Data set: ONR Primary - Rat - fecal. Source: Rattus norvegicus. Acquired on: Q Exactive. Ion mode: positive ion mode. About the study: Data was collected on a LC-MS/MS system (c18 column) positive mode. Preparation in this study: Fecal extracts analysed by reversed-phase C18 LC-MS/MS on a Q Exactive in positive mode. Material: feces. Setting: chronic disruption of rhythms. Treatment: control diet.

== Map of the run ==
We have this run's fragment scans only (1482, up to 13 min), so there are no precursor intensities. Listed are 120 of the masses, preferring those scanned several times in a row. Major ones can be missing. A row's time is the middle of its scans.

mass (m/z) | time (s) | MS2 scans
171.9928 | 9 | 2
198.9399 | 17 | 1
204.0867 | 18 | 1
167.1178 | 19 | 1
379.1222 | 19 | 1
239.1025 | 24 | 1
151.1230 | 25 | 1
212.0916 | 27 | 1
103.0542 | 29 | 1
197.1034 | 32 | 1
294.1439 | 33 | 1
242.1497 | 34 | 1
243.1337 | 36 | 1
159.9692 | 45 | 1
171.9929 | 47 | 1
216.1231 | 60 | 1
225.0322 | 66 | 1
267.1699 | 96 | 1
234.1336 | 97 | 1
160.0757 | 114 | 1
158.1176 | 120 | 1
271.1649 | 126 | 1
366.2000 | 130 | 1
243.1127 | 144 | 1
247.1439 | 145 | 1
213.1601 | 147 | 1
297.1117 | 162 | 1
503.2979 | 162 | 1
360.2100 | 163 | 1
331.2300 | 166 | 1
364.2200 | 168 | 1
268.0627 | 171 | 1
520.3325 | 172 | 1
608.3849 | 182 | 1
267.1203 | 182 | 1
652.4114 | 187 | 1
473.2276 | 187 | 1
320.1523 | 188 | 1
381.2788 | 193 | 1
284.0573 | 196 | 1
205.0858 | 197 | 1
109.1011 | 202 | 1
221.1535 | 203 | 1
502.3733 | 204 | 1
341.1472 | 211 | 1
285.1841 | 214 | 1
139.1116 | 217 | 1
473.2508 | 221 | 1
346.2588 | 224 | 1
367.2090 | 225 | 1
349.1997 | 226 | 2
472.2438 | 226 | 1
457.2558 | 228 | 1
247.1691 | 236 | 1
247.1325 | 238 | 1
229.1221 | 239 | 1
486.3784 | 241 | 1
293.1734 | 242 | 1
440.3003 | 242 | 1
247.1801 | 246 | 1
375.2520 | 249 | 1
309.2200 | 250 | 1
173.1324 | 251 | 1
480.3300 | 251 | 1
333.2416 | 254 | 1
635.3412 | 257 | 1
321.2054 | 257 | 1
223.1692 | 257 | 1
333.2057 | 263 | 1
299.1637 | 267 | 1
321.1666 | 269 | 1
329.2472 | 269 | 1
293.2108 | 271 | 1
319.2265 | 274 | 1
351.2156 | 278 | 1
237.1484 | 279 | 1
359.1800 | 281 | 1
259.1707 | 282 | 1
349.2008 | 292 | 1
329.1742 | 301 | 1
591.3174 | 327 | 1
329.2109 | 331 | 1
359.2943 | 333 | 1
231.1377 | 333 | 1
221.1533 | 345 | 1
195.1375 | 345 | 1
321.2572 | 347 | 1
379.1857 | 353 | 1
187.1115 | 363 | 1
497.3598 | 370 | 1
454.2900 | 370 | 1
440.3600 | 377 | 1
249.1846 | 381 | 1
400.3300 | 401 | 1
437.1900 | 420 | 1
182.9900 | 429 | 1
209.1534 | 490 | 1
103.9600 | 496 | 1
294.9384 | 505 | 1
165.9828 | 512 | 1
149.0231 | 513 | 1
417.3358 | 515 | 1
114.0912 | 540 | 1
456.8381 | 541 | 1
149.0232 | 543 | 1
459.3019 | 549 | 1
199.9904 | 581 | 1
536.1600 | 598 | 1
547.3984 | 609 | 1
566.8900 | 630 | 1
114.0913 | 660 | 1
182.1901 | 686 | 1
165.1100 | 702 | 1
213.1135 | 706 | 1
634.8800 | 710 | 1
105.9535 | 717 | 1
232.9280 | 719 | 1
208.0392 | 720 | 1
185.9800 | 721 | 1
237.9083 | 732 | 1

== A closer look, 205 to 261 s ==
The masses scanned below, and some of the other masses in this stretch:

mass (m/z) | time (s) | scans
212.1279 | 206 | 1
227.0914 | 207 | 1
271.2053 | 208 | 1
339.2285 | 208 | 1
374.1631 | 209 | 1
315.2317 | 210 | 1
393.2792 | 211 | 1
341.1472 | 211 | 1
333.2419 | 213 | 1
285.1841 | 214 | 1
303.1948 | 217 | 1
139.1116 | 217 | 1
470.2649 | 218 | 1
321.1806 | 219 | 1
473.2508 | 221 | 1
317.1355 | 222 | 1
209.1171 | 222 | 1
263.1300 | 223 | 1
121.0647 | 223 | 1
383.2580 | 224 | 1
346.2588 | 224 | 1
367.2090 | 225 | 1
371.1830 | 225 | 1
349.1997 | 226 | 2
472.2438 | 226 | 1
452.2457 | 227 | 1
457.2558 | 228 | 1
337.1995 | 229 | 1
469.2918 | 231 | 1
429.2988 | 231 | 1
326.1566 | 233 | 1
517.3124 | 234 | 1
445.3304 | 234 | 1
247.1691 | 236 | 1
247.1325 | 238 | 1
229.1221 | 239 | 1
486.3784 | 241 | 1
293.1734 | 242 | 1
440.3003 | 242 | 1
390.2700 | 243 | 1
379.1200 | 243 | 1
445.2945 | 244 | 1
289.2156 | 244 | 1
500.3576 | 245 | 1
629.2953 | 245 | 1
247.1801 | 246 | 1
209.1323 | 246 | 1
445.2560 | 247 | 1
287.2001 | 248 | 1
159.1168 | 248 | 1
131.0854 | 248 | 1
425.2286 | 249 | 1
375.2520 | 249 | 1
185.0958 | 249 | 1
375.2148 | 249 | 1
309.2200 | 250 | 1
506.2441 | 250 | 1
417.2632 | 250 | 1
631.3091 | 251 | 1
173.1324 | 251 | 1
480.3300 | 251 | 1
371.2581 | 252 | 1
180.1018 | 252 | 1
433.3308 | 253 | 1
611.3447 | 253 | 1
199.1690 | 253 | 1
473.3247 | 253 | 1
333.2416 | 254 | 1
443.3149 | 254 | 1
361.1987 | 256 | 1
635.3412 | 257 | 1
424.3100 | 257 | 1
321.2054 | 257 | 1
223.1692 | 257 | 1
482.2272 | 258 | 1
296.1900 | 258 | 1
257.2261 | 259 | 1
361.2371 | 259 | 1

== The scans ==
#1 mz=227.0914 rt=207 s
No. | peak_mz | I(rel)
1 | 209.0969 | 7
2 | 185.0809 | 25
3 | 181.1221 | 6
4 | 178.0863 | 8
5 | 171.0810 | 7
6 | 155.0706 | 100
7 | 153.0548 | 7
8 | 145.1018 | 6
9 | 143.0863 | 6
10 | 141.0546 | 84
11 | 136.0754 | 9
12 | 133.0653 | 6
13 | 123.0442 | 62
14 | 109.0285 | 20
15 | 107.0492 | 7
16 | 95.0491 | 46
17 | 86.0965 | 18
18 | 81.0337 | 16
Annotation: Neutral losses: C2H2O to 185.0809, C5H8O4 to 95.0491, C6H10O4 to 81.0337. Small ions: 155.0706 C8H11O3+, 153.0548 C8H9O3+, 143.0863 C11H11+, 141.0546 C7H9O3+, 123.0442 C7H7O2+, 109.0285 C6H5O2+, 107.0492 C7H7O+, 95.0491 C6H7O+, 81.0337 C5H5O+.

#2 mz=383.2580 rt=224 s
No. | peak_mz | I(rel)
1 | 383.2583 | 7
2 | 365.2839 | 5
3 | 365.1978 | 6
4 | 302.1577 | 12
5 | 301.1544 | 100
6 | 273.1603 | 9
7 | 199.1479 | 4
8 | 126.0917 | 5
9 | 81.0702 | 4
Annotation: Best ion formula, uncertain: C25H35O3+. A better scan would help confirm this. Some main peaks are unassigned, so the spectrum may be mixed.

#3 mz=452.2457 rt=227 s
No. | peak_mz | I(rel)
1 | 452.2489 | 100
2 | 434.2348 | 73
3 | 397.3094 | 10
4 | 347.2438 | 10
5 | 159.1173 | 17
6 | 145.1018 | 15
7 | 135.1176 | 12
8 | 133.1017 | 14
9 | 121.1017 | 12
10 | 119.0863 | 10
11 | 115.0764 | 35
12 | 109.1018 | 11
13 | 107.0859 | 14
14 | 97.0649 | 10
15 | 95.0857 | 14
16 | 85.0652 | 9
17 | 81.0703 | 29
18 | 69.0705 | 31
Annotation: Neutral losses: H2O to 434.2348. Small ions: 159.1173 C12H15+, 145.1018 C11H13+, 133.1017 C10H13+, 121.1017 C9H13+, 109.1018 C8H13+, 107.0859 C8H11+, 97.0649 C6H9O+, 95.0857 C7H11+, 85.0652 C5H9O+, 81.0703 C6H9+, 69.0705 C5H9+.

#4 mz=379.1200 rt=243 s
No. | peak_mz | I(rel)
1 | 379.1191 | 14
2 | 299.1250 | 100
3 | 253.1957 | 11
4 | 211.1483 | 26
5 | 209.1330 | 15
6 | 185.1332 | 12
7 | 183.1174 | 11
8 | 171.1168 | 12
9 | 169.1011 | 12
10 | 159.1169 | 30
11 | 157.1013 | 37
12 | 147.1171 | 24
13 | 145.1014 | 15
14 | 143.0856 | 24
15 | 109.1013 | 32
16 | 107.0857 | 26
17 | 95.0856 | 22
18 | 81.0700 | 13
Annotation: Small ions: 171.1168 C13H15+, 169.1011 C13H13+, 159.1169 C12H15+, 157.1013 C12H13+, 147.1171 C11H15+, 145.1014 C11H13+, 143.0856 C11H11+, 109.1013 C8H13+, 107.0857 C8H11+, 95.0856 C7H11+, 81.0700 C6H9+.

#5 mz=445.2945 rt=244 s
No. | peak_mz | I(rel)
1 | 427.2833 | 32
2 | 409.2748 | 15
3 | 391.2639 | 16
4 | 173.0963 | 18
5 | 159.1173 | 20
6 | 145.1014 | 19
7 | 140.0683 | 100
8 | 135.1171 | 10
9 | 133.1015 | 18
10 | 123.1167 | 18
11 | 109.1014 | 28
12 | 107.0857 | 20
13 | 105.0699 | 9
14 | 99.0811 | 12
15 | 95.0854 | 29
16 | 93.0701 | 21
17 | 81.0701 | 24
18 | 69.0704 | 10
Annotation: The ion is C27H41O5+.
Annotated peaks:
  m/z 69.0704 C5H9+
  m/z 81.0701 C6H9+
  m/z 93.0701 C7H9+
  m/z 95.0854 C7H11+
  m/z 99.0811 C6H11O+
  m/z 105.0699 C8H9+
  m/z 107.0857 C8H11+
  m/z 109.1014 C8H13+
  m/z 123.1167 C9H15+
  m/z 133.1015 C10H13+
  m/z 135.1171 C10H15+
  m/z 145.1014 C11H13+
  m/z 159.1173 C12H15+
  m/z 173.0963 C12H13O+
  m/z 391.2639 C27H35O2+ loss of 3 H2O
  m/z 409.2748 C27H37O3+ loss of 2 H2O
  m/z 427.2833 C27H39O4+ loss of H2O
Possible structures for C27H40O5 [M+H]+ (probability):
  CC1COC2(OC3CC4C5CCC6CC(O)CCC6(C)C5CC(=O)C4(C)C3C2C)C(=O)C1 (10%)
  CC1COC2(OC3CC4C5CC(=O)C6CC(O)CCC6(C)C5CCC4(C)C3C2C)C(=O)C1 (8%)
  not listed (82%)

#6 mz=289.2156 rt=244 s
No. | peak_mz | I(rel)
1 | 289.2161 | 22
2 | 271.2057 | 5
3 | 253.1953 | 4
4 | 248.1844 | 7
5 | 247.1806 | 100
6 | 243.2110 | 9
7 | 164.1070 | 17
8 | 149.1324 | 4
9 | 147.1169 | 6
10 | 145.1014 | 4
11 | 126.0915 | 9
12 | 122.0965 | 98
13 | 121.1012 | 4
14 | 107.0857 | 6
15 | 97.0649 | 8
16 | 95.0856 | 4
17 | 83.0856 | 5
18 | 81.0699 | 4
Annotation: The ion is C19H29O2+. A better scan would help confirm this. Some main peaks are unassigned, so the spectrum may be mixed.

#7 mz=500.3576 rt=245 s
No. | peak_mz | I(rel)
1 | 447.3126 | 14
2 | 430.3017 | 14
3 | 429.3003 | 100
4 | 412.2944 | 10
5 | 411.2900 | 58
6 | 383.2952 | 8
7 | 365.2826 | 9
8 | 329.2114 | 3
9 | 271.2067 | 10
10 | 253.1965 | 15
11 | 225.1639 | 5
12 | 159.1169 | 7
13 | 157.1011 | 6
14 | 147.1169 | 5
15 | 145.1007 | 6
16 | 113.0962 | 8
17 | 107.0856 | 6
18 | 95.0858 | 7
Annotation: Tentatively CC(CCC(=O)C(O)C(O)CO)C1CCC2C3C(O)CC4CC(O)CCC4(C)C3CC(O)C12C or a related isomer (C27H46O7, [M+NH4]+).
Annotated peaks:
  m/z 95.0858 C7H11+
  m/z 107.0856 C8H11+
  m/z 113.0962 C7H13O+
  m/z 145.1007 C11H13+
  m/z 147.1169 C11H15+
  m/z 157.1011 C12H13+
  m/z 159.1169 C12H15+
  m/z 225.1639 C17H21+
  m/z 271.2067 C19H27O+
  m/z 383.2952 C26H39O2+
  m/z 411.2900 C27H39O3+
  m/z 429.3003 C27H41O4+
  m/z 447.3126 C27H43O5+ loss of 2 H2O + NH3

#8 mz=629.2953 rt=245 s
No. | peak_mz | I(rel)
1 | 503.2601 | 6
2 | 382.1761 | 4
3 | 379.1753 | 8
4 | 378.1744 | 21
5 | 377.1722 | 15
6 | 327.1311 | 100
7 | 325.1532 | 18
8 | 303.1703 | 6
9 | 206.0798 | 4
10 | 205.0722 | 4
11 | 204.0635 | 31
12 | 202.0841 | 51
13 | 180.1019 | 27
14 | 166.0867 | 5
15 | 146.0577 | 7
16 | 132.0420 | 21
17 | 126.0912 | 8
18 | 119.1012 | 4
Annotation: Ion C33H42N4NaO7+, likely [M+Na]+ of C33H42N4O7; structure open. Likely class: Tetrapyrroles and derivatives.
Annotated peaks:
  m/z 126.0912 C7H12NO+
  m/z 132.0420 C6H7NNaO+
  m/z 146.0577 C7H9NNaO+
  m/z 166.0867 C9H12NO2+
  m/z 180.1019 C10H14NO2+
  m/z 202.0841 C10H13NNaO2+
  m/z 204.0635 C9H11NNaO3+
  m/z 303.1703 C17H23N2O3+
  m/z 325.1532 C17H22N2NaO3+
  m/z 382.1761 C21H24N3O4+

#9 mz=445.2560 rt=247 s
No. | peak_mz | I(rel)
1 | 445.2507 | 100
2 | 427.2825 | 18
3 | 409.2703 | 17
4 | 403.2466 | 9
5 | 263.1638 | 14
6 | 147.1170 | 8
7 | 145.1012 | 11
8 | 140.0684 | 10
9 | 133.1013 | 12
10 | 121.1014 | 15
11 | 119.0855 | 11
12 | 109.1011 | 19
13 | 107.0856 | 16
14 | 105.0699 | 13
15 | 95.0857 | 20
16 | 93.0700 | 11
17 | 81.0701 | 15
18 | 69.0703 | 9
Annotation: Neutral losses: C2H2O to 403.2466. Small ions: 147.1170 C11H15+, 145.1012 C11H13+, 133.1013 C10H13+, 121.1014 C9H13+, 119.0855 C9H11+, 109.1011 C8H13+, 107.0856 C8H11+, 105.0699 C8H9+, 95.0857 C7H11+, 93.0700 C7H9+, 81.0701 C6H9+, 69.0703 C5H9+.

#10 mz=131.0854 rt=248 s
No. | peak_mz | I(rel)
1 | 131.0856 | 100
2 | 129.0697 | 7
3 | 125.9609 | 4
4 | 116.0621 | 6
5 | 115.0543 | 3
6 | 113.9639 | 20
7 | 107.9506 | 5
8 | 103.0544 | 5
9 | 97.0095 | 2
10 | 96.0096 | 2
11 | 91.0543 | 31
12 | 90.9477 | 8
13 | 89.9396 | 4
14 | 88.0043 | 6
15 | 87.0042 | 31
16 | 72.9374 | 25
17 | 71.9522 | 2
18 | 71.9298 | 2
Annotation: Best ion formula, uncertain: C10H11+.

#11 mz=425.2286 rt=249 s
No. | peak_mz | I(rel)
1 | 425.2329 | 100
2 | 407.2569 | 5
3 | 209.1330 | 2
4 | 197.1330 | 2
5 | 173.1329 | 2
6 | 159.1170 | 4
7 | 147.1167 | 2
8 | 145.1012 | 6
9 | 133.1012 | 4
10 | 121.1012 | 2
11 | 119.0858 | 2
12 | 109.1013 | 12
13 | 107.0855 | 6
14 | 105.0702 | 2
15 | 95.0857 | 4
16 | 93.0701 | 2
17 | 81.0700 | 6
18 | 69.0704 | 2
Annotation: Small ions: 173.1329 C13H17+, 159.1170 C12H15+, 147.1167 C11H15+, 145.1012 C11H13+, 133.1012 C10H13+, 121.1012 C9H13+, 119.0858 C9H11+, 109.1013 C8H13+, 107.0855 C8H11+, 105.0702 C8H9+, 95.0857 C7H11+, 93.0701 C7H9+, 81.0700 C6H9+, 69.0704 C5H9+. Candidate ion formulas, none certain: C21H33N2O7+ 0.18.

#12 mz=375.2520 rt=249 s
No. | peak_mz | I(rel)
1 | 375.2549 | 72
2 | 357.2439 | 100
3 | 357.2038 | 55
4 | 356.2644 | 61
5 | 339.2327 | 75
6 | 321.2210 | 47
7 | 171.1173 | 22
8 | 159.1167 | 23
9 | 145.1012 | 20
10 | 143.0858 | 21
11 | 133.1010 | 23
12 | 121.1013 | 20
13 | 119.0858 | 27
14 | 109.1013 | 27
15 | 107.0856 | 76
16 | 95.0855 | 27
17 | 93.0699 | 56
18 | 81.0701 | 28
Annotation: Ion C23H35O4+, likely [M+H]+ of C23H34O4; structure open.
Annotated peaks:
  m/z 81.0701 C6H9+
  m/z 93.0699 C7H9+
  m/z 95.0855 C7H11+
  m/z 107.0856 C8H11+
  m/z 109.1013 C8H13+
  m/z 119.0858 C9H11+
  m/z 121.1013 C9H13+
  m/z 133.1010 C10H13+
  m/z 143.0858 C11H11+
  m/z 145.1012 C11H13+
  m/z 159.1167 C12H15+
  m/z 171.1173 C13H15+
  m/z 321.2210 C23H29O+ loss of 3 H2O
  m/z 339.2327 C23H31O2+ loss of 2 H2O
  m/z 357.2439 C23H33O3+ loss of H2O
  m/z 375.2549 C23H35O4+ (precursor)
Possible structures for C23H34O4 [M+H]+ (probability):
  Rostafuroxin, CC12CCC(O)CC1CCC1C2CCC2(C)C(O)(c3ccoc3)CCC12O (18%)
  Digitoxigenin, CC12CCC(O)CC1CCC1C2CCC2(C)C(C3=CC(=O)OC3)CCC12O (17%)
  CC12CCC(O)CC1CCC1(O)C2CCC2(C)C(C3=CC(=O)OC3)CCC21 (3%)
  not listed (62%)

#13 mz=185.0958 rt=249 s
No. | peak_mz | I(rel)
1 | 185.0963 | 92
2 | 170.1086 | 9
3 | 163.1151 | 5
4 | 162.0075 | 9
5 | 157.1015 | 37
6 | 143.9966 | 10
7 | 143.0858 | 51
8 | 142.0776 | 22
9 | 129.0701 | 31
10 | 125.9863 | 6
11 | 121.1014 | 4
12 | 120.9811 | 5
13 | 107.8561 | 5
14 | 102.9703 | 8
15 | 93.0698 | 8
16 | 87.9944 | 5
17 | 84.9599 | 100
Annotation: The ion is C13H13O+. May be an in-source fragment.
Annotated peaks:
  m/z 93.0698 C7H9+ loss of C6H4O
  m/z 129.0701 C10H9+ loss of C3H4O
  m/z 142.0776 C11H10+•
  m/z 143.0858 C11H11+ loss of C2H2O
  m/z 157.1015 C12H13+ loss of CO
  m/z 185.0963 C13H13O+ (precursor)

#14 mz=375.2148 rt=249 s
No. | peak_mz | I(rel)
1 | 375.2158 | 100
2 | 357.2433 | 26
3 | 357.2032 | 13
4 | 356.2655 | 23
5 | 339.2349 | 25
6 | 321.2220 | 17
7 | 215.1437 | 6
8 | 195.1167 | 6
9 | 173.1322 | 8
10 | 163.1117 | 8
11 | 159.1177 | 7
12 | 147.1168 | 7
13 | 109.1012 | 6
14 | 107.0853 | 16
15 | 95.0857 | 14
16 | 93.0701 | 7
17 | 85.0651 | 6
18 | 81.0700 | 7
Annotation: The ion is C20H32NaO5+. A better scan would help confirm this.
Annotated peaks:
  m/z 81.0700 C6H9+
  m/z 85.0651 C5H9O+
  m/z 93.0701 C7H9+
  m/z 95.0857 C7H11+
  m/z 107.0853 C8H11+
  m/z 109.1012 C8H13+
  m/z 147.1168 C11H15+
  m/z 159.1177 C12H15+
  m/z 163.1117 C11H15O+
  m/z 173.1322 C13H17+
  m/z 195.1167 C15H15+
  m/z 215.1437 C15H19O+
  m/z 357.2032 C20H30NaO4+ loss of H2O
  m/z 375.2158 C20H32NaO5+ (precursor)

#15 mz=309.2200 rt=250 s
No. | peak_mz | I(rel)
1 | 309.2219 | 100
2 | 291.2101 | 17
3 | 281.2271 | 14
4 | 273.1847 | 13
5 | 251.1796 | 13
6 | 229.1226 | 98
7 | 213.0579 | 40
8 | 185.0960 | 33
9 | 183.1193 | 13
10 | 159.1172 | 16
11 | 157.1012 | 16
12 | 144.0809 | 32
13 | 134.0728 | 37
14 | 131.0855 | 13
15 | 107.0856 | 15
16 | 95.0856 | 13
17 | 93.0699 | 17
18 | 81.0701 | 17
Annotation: Best ion formula, uncertain: C22H29O+. A better scan would help confirm this.
Annotated peaks:
  m/z 81.0701 C6H9+
  m/z 93.0699 C7H9+
  m/z 95.0856 C7H11+
  m/z 107.0856 C8H11+
  m/z 131.0855 C10H11+ loss of C12H18O
  m/z 134.0728 C9H10O+•
  m/z 157.1012 C12H13+ loss of C10H16O
  m/z 159.1172 C12H15+ loss of C10H14O
  m/z 185.0960 C13H13O+ loss of C9H16
  m/z 251.1796 C19H23+ loss of C3H6O
  m/z 281.2271 C21H29+ loss of CO
  m/z 291.2101 C22H27+ loss of H2O
  m/z 309.2219 C22H29O+ (precursor)

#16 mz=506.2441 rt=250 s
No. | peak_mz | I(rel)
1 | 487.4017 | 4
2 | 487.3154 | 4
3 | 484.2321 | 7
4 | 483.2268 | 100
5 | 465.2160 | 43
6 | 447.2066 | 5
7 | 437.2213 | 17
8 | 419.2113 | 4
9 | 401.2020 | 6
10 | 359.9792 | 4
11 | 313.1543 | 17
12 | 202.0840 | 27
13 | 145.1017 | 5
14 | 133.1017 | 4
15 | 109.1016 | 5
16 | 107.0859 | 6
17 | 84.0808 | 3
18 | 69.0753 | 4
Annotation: Small ions: 109.1016 C8H13+, 107.0859 C8H11+.

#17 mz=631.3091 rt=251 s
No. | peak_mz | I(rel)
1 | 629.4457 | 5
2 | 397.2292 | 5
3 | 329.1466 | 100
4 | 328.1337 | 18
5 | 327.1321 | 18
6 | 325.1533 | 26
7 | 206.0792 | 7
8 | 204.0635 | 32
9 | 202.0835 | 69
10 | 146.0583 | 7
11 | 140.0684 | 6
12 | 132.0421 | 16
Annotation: Best ion formula, uncertain: C33H44N4NaO7+.
Annotated peaks:
  m/z 132.0421 C6H7NNaO+
  m/z 140.0684 C5H11NNaO2+
  m/z 146.0583 C7H9NNaO+
  m/z 202.0835 C10H13NNaO2+
  m/z 204.0635 C9H11NNaO3+
  m/z 206.0792 C9H13NNaO3+
  m/z 325.1533 C17H22N2NaO3+
  m/z 327.1321 C16H20N2NaO4+
  m/z 328.1337 C22H18NO2+
  m/z 397.2292 C27H29N2O+
Possible structures for C33H44N4O7 [M+Na]+ (probability):
  CCC1=C(C)C(Cc2[nH]c(Cc3[nH]c(CC4NC(=O)C(C)=C4CCO)c(C)c3CCC(=O)O)c(CCC(=O)O)c2C)NC1=O (25%)
  not listed (75%)

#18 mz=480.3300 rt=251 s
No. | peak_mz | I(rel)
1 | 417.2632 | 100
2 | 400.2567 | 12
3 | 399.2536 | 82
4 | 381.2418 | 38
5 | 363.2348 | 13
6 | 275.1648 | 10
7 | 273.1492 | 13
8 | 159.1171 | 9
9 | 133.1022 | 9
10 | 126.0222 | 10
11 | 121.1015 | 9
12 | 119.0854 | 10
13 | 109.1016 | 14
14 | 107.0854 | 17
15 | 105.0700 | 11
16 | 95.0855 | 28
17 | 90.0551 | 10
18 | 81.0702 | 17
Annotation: Ion C27H46NO6+, likely [M+NH4]+ of C27H42O6; structure open.
Annotated peaks:
  m/z 81.0702 C6H9+
  m/z 95.0855 C7H11+
  m/z 105.0700 C8H9+
  m/z 107.0854 C8H11+
  m/z 109.1016 C8H13+
  m/z 119.0854 C9H11+
  m/z 121.1015 C9H13+
  m/z 133.1022 C10H13+
  m/z 159.1171 C12H15+
  m/z 275.1648 C17H23O3+
  m/z 381.2418 C25H33O3+
  m/z 399.2536 C25H35O4+
  m/z 417.2632 C25H37O5+

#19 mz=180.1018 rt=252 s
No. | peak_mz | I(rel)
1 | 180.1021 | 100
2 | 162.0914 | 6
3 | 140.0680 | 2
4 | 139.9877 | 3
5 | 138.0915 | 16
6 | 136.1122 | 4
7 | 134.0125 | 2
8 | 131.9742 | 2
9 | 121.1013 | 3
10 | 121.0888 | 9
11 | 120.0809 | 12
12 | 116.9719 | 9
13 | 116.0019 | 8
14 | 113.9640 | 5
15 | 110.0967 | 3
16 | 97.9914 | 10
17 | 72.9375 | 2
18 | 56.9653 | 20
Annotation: The ion is C10H14NO2+. A better scan would help confirm this.

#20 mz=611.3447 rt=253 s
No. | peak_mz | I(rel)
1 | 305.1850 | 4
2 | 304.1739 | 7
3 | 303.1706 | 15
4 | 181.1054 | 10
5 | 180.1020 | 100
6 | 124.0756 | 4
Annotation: Best ion formula, uncertain: C33H47N4O7+. Likely class: Tetrapyrroles and derivatives.
Annotated peaks:
  m/z 124.0756 C7H10NO+
  m/z 180.1020 C10H14NO2+
  m/z 303.1706 C17H23N2O3+

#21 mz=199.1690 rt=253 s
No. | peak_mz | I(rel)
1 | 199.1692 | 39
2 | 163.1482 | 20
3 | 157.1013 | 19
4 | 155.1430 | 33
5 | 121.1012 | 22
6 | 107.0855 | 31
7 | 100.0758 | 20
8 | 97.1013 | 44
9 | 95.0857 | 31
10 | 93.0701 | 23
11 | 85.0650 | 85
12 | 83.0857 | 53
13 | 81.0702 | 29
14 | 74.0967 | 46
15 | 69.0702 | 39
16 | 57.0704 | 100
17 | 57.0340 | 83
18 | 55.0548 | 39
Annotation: Ion C12H23O2+, likely [M+H]+ of C12H22O2; structure open.
Annotated peaks:
  m/z 55.0548 C4H7+ loss of C8H16O2
  m/z 57.0340 C3H5O+ loss of C9H18O
  m/z 57.0704 C4H9+ loss of C8H14O2
  m/z 69.0702 C5H9+ loss of C7H14O2
  m/z 81.0702 C6H9+ loss of C6H14O2
  m/z 83.0857 C6H11+ loss of C6H12O2
  m/z 85.0650 C5H9O+ loss of C7H14O
  m/z 93.0701 C7H9+
  m/z 95.0857 C7H11+ loss of C5H12O2
  m/z 97.1013 C7H13+ loss of C5H10O2
  m/z 107.0855 C8H11+
  m/z 121.1012 C9H13+
  m/z 155.1430 C10H19O+ loss of C2H4O
  m/z 163.1482 C12H19+ loss of 2 H2O
  m/z 199.1692 C12H23O2+ (precursor)

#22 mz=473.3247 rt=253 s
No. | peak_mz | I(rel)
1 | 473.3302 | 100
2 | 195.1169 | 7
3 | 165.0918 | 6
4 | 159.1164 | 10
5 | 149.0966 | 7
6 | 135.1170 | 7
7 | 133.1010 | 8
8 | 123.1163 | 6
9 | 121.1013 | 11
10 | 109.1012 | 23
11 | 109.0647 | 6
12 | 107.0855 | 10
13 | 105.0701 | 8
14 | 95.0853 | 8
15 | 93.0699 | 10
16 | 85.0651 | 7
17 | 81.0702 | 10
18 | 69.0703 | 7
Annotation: Candidate ion formulas, none certain: C29H45O5+ 0.53. Assuming C29H45O5+: fragment formulas: 195.1169 C15H15+, 165.0918 C10H13O2+, 159.1164 C12H15+, 149.0966 C10H13O+, 135.1170 C10H15+, 133.1010 C10H13+, 123.1163 C9H15+, 121.1013 C9H13+, 109.1012 C8H13+, 109.0647 C7H9O+, 107.0855 C8H11+, 105.0701 C8H9+, 95.0853 C7H11+, 93.0699 C7H9+, 85.0651 C5H9O+, 81.0702 C6H9+, 69.0703 C5H9+.

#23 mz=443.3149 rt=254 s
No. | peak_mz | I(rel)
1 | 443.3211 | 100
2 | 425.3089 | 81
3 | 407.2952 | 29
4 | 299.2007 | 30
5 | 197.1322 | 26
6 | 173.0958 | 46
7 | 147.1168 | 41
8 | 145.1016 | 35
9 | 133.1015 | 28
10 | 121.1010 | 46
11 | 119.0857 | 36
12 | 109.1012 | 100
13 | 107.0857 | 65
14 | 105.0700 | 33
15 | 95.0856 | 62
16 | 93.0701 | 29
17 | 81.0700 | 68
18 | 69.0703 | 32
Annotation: Neutral losses: 2 H2O to 407.2952. Small ions: 147.1168 C11H15+, 145.1016 C11H13+, 133.1015 C10H13+, 121.1010 C9H13+, 119.0857 C9H11+, 109.1012 C8H13+, 107.0857 C8H11+, 105.0700 C8H9+, 95.0856 C7H11+, 93.0701 C7H9+, 81.0700 C6H9+, 69.0703 C5H9+.

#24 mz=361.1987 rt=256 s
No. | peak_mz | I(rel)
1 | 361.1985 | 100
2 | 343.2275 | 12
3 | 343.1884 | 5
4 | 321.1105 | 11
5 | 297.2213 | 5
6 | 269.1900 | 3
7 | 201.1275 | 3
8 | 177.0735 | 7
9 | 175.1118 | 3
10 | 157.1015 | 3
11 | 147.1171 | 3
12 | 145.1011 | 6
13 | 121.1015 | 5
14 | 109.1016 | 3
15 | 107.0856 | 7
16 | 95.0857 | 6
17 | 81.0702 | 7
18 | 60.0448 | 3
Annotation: Best ion formula, uncertain: C19H30NaO5+. Another ion of the same compound would help confirm this.
Annotated peaks:
  m/z 81.0702 C6H9+
  m/z 95.0857 C7H11+
  m/z 107.0856 C8H11+
  m/z 109.1016 C8H13+
  m/z 121.1015 C9H13+
  m/z 145.1011 C11H13+
  m/z 147.1171 C11H15+
  m/z 157.1015 C12H13+
  m/z 175.1118 C12H15O+ loss of C7H15NaO4
  m/z 201.1275 C14H17O+
  m/z 269.1900 C19H25O+
  m/z 343.1884 C19H28NaO4+ loss of H2O
  m/z 361.1985 C19H30NaO5+ (precursor)

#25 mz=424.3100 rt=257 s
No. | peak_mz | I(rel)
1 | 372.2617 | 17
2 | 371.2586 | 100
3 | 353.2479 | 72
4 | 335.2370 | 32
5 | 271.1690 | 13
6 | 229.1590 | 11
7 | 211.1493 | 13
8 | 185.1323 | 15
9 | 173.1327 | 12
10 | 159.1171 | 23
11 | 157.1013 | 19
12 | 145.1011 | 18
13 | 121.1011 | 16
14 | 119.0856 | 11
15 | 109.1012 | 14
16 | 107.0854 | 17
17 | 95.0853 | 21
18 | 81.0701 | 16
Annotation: Small ions: 173.1327 C13H17+, 159.1171 C12H15+, 157.1013 C12H13+, 145.1011 C11H13+, 121.1011 C9H13+, 119.0856 C9H11+, 109.1012 C8H13+, 107.0854 C8H11+, 95.0853 C7H11+, 81.0701 C6H9+.

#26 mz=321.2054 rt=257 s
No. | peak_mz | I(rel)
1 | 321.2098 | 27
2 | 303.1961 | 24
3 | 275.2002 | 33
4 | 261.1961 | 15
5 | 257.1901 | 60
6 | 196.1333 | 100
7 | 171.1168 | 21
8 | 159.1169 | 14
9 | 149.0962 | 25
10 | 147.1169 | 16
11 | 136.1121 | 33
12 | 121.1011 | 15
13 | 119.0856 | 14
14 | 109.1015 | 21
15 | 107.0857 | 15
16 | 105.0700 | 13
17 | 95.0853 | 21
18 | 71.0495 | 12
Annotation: Ion C19H29O4+, likely [M+H]+ of C19H28O4; structure open.
Annotated peaks:
  m/z 71.0495 C4H7O+
  m/z 95.0853 C7H11+
  m/z 105.0700 C8H9+
  m/z 107.0857 C8H11+
  m/z 109.1015 C8H13+
  m/z 119.0856 C9H11+
  m/z 121.1011 C9H13+
  m/z 147.1169 C11H15+ loss of C8H14O4
  m/z 149.0962 C10H13O+ loss of C9H16O3
  m/z 159.1169 C12H15+ loss of C7H14O4
  m/z 171.1168 C13H15+ loss of C6H14O4
  m/z 257.1901 C18H25O+ loss of CH2O2 + H2O
  m/z 275.2002 C18H27O2+ loss of CH2O2
  m/z 303.1961 C19H27O3+ loss of H2O
  m/z 321.2098 C19H29O4+ (precursor)
Possible structures for C19H28O4 [M+H]+ (probability):
  CC12CCC(O)C3(C)C(=O)OC(C(O)C45CCC(CCC14)C5)C23 (18%)
  CC1(C(=O)O)CCCC2(C)C3CCC4CC3(CCC12)CC(=O)O4 (7%)
  CC1(C(=O)O)CCCC2(C)C3CCC4(O)CC3(CCC12)CC4=O (5%)
  not listed (70%)

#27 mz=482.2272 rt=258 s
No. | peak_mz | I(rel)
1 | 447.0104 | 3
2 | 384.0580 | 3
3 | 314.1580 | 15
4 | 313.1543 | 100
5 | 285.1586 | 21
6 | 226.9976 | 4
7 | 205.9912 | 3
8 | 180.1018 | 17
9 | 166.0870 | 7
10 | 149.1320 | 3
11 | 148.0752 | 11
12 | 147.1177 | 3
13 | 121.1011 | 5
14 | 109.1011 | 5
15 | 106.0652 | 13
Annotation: Small ions: 166.0870 C9H12NO2+, 121.1011 C9H13+, 109.1011 C8H13+, 106.0652 C7H8N+. Candidate ion formulas, none certain: C22H38NNaO7P+ 0.27.

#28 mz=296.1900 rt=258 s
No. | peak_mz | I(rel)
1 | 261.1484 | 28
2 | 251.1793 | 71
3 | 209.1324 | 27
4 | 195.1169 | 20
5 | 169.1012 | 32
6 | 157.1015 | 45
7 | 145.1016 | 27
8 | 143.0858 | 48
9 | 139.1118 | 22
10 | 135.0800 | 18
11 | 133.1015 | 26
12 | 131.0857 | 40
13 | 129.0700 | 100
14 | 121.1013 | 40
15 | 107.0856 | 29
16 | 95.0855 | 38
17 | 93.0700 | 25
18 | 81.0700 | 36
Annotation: Small ions: 145.1016 C11H13+, 133.1015 C10H13+, 131.0857 C10H11+, 121.1013 C9H13+, 107.0856 C8H11+, 95.0855 C7H11+, 93.0700 C7H9+, 81.0700 C6H9+.

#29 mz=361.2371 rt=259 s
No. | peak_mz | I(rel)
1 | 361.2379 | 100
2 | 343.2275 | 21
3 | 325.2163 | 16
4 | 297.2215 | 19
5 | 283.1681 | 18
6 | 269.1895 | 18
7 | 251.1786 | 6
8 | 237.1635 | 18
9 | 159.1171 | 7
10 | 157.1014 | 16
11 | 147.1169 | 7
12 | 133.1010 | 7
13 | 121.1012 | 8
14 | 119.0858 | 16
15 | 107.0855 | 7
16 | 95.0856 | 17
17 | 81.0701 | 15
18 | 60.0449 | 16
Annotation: Ion C22H33O4+, likely [M+H]+ of C22H32O4; structure open.
Annotated peaks:
  m/z 81.0701 C6H9+
  m/z 95.0856 C7H11+
  m/z 107.0855 C8H11+
  m/z 119.0858 C9H11+
  m/z 121.1012 C9H13+
  m/z 133.1010 C10H13+
  m/z 147.1169 C11H15+
  m/z 157.1014 C12H13+
  m/z 159.1171 C12H15+
  m/z 251.1786 C19H23+
  m/z 269.1895 C19H25O+ loss of C3H8O3
  m/z 297.2215 C21H29O+ loss of CH2O2 + H2O
  m/z 325.2163 C22H29O2+ loss of 2 H2O
  m/z 343.2275 C22H31O3+ loss of H2O
  m/z 361.2379 C22H33O4+ (precursor)
Possible structures for C22H32O4 [M+H]+ (probability):
  CC(C(=O)O)C1CCC2C3CCC4CC5CCC4(C)C3(O5)C(=O)CC12C (20%)
  CC(C(=O)O)C1CCC2C3CCC4CC(=O)CCC4(C)C3C(=O)CC12C (3%)
  not listed (77%)

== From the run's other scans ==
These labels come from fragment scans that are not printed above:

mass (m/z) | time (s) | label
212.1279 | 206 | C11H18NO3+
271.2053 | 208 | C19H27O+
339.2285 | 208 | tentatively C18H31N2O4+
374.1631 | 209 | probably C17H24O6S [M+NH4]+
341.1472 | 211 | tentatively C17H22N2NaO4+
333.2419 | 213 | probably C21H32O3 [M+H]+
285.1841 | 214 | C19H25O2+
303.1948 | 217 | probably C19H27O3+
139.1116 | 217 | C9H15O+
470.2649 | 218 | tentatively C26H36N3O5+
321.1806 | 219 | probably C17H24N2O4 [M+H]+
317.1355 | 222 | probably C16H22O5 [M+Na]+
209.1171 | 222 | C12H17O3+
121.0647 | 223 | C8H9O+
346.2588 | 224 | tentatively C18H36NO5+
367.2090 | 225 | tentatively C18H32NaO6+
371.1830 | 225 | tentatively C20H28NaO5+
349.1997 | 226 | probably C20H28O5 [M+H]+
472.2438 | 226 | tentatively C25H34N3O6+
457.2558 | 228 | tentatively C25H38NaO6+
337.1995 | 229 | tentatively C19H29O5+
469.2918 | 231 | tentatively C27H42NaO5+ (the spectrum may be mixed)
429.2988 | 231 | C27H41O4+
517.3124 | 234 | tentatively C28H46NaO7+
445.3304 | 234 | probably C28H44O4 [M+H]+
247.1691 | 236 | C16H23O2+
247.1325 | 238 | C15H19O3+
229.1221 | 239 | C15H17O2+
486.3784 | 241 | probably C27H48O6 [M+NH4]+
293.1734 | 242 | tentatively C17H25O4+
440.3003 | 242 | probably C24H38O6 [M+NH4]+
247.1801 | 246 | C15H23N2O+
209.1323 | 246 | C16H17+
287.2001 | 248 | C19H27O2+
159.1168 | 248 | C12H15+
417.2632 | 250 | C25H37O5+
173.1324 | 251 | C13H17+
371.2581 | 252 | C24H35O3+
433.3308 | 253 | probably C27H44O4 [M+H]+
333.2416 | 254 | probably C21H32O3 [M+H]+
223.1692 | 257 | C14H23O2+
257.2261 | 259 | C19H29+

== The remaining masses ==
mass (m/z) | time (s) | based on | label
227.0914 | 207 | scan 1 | unknown
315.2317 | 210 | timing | probably [M+H-H2O]+ of the molecule that gives 333.2419 (C21H32O3)
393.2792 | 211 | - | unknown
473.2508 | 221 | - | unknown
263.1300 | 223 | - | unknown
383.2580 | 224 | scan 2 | tentatively C25H35O3+ (the spectrum may be mixed)
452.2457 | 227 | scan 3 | unknown
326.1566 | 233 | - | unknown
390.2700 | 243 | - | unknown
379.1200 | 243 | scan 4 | unknown
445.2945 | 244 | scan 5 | C27H41O5+
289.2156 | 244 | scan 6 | probably C19H29O2+ (the spectrum may be mixed)
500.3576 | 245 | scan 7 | tentatively CC(CCC(=O)C(O)C(O)CO)C1CCC2C3C(O)CC4CC(O)CCC4(C)C3CC(O)C12C or an isomer, C27H46O7 [M+NH4]+
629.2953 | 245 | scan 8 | probably C33H42N4O7 [M+Na]+
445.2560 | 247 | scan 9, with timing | probably [M+Na]+ of the molecule that gives 440.3003 (C24H38O6)
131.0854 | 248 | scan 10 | tentatively C10H11+
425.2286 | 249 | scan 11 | unknown
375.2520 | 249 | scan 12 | probably C23H34O4 [M+H]+
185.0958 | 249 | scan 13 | probably C13H13O+
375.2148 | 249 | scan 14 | probably C20H32NaO5+
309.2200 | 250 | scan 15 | tentatively C22H29O+
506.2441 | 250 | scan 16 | unknown
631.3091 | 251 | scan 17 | tentatively C33H44N4NaO7+
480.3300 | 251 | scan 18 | probably C27H42O6 [M+NH4]+
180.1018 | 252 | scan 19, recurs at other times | probably C10H14NO2+ (perhaps background, or a peak's tail)
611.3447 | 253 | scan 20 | tentatively C33H47N4O7+
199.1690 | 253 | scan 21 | probably C12H22O2 [M+H]+
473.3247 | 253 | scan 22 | unknown
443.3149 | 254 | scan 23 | unknown
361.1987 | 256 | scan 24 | tentatively C19H30NaO5+
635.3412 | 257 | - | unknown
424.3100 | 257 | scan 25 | unknown
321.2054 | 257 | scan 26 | probably C19H28O4 [M+H]+
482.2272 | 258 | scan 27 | unknown
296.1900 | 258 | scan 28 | unknown
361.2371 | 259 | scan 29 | probably C22H32O4 [M+H]+

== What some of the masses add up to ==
- At 213 s, 2 masses probably come from one molecule, C21H32O3: 333.2419 [M+H]+ and 315.2317 [M+H-H2O]+.
- At 242 s, 2 masses probably come from one molecule, C24H38O6: 440.3003 [M+NH4]+ and 445.2560 [M+Na]+.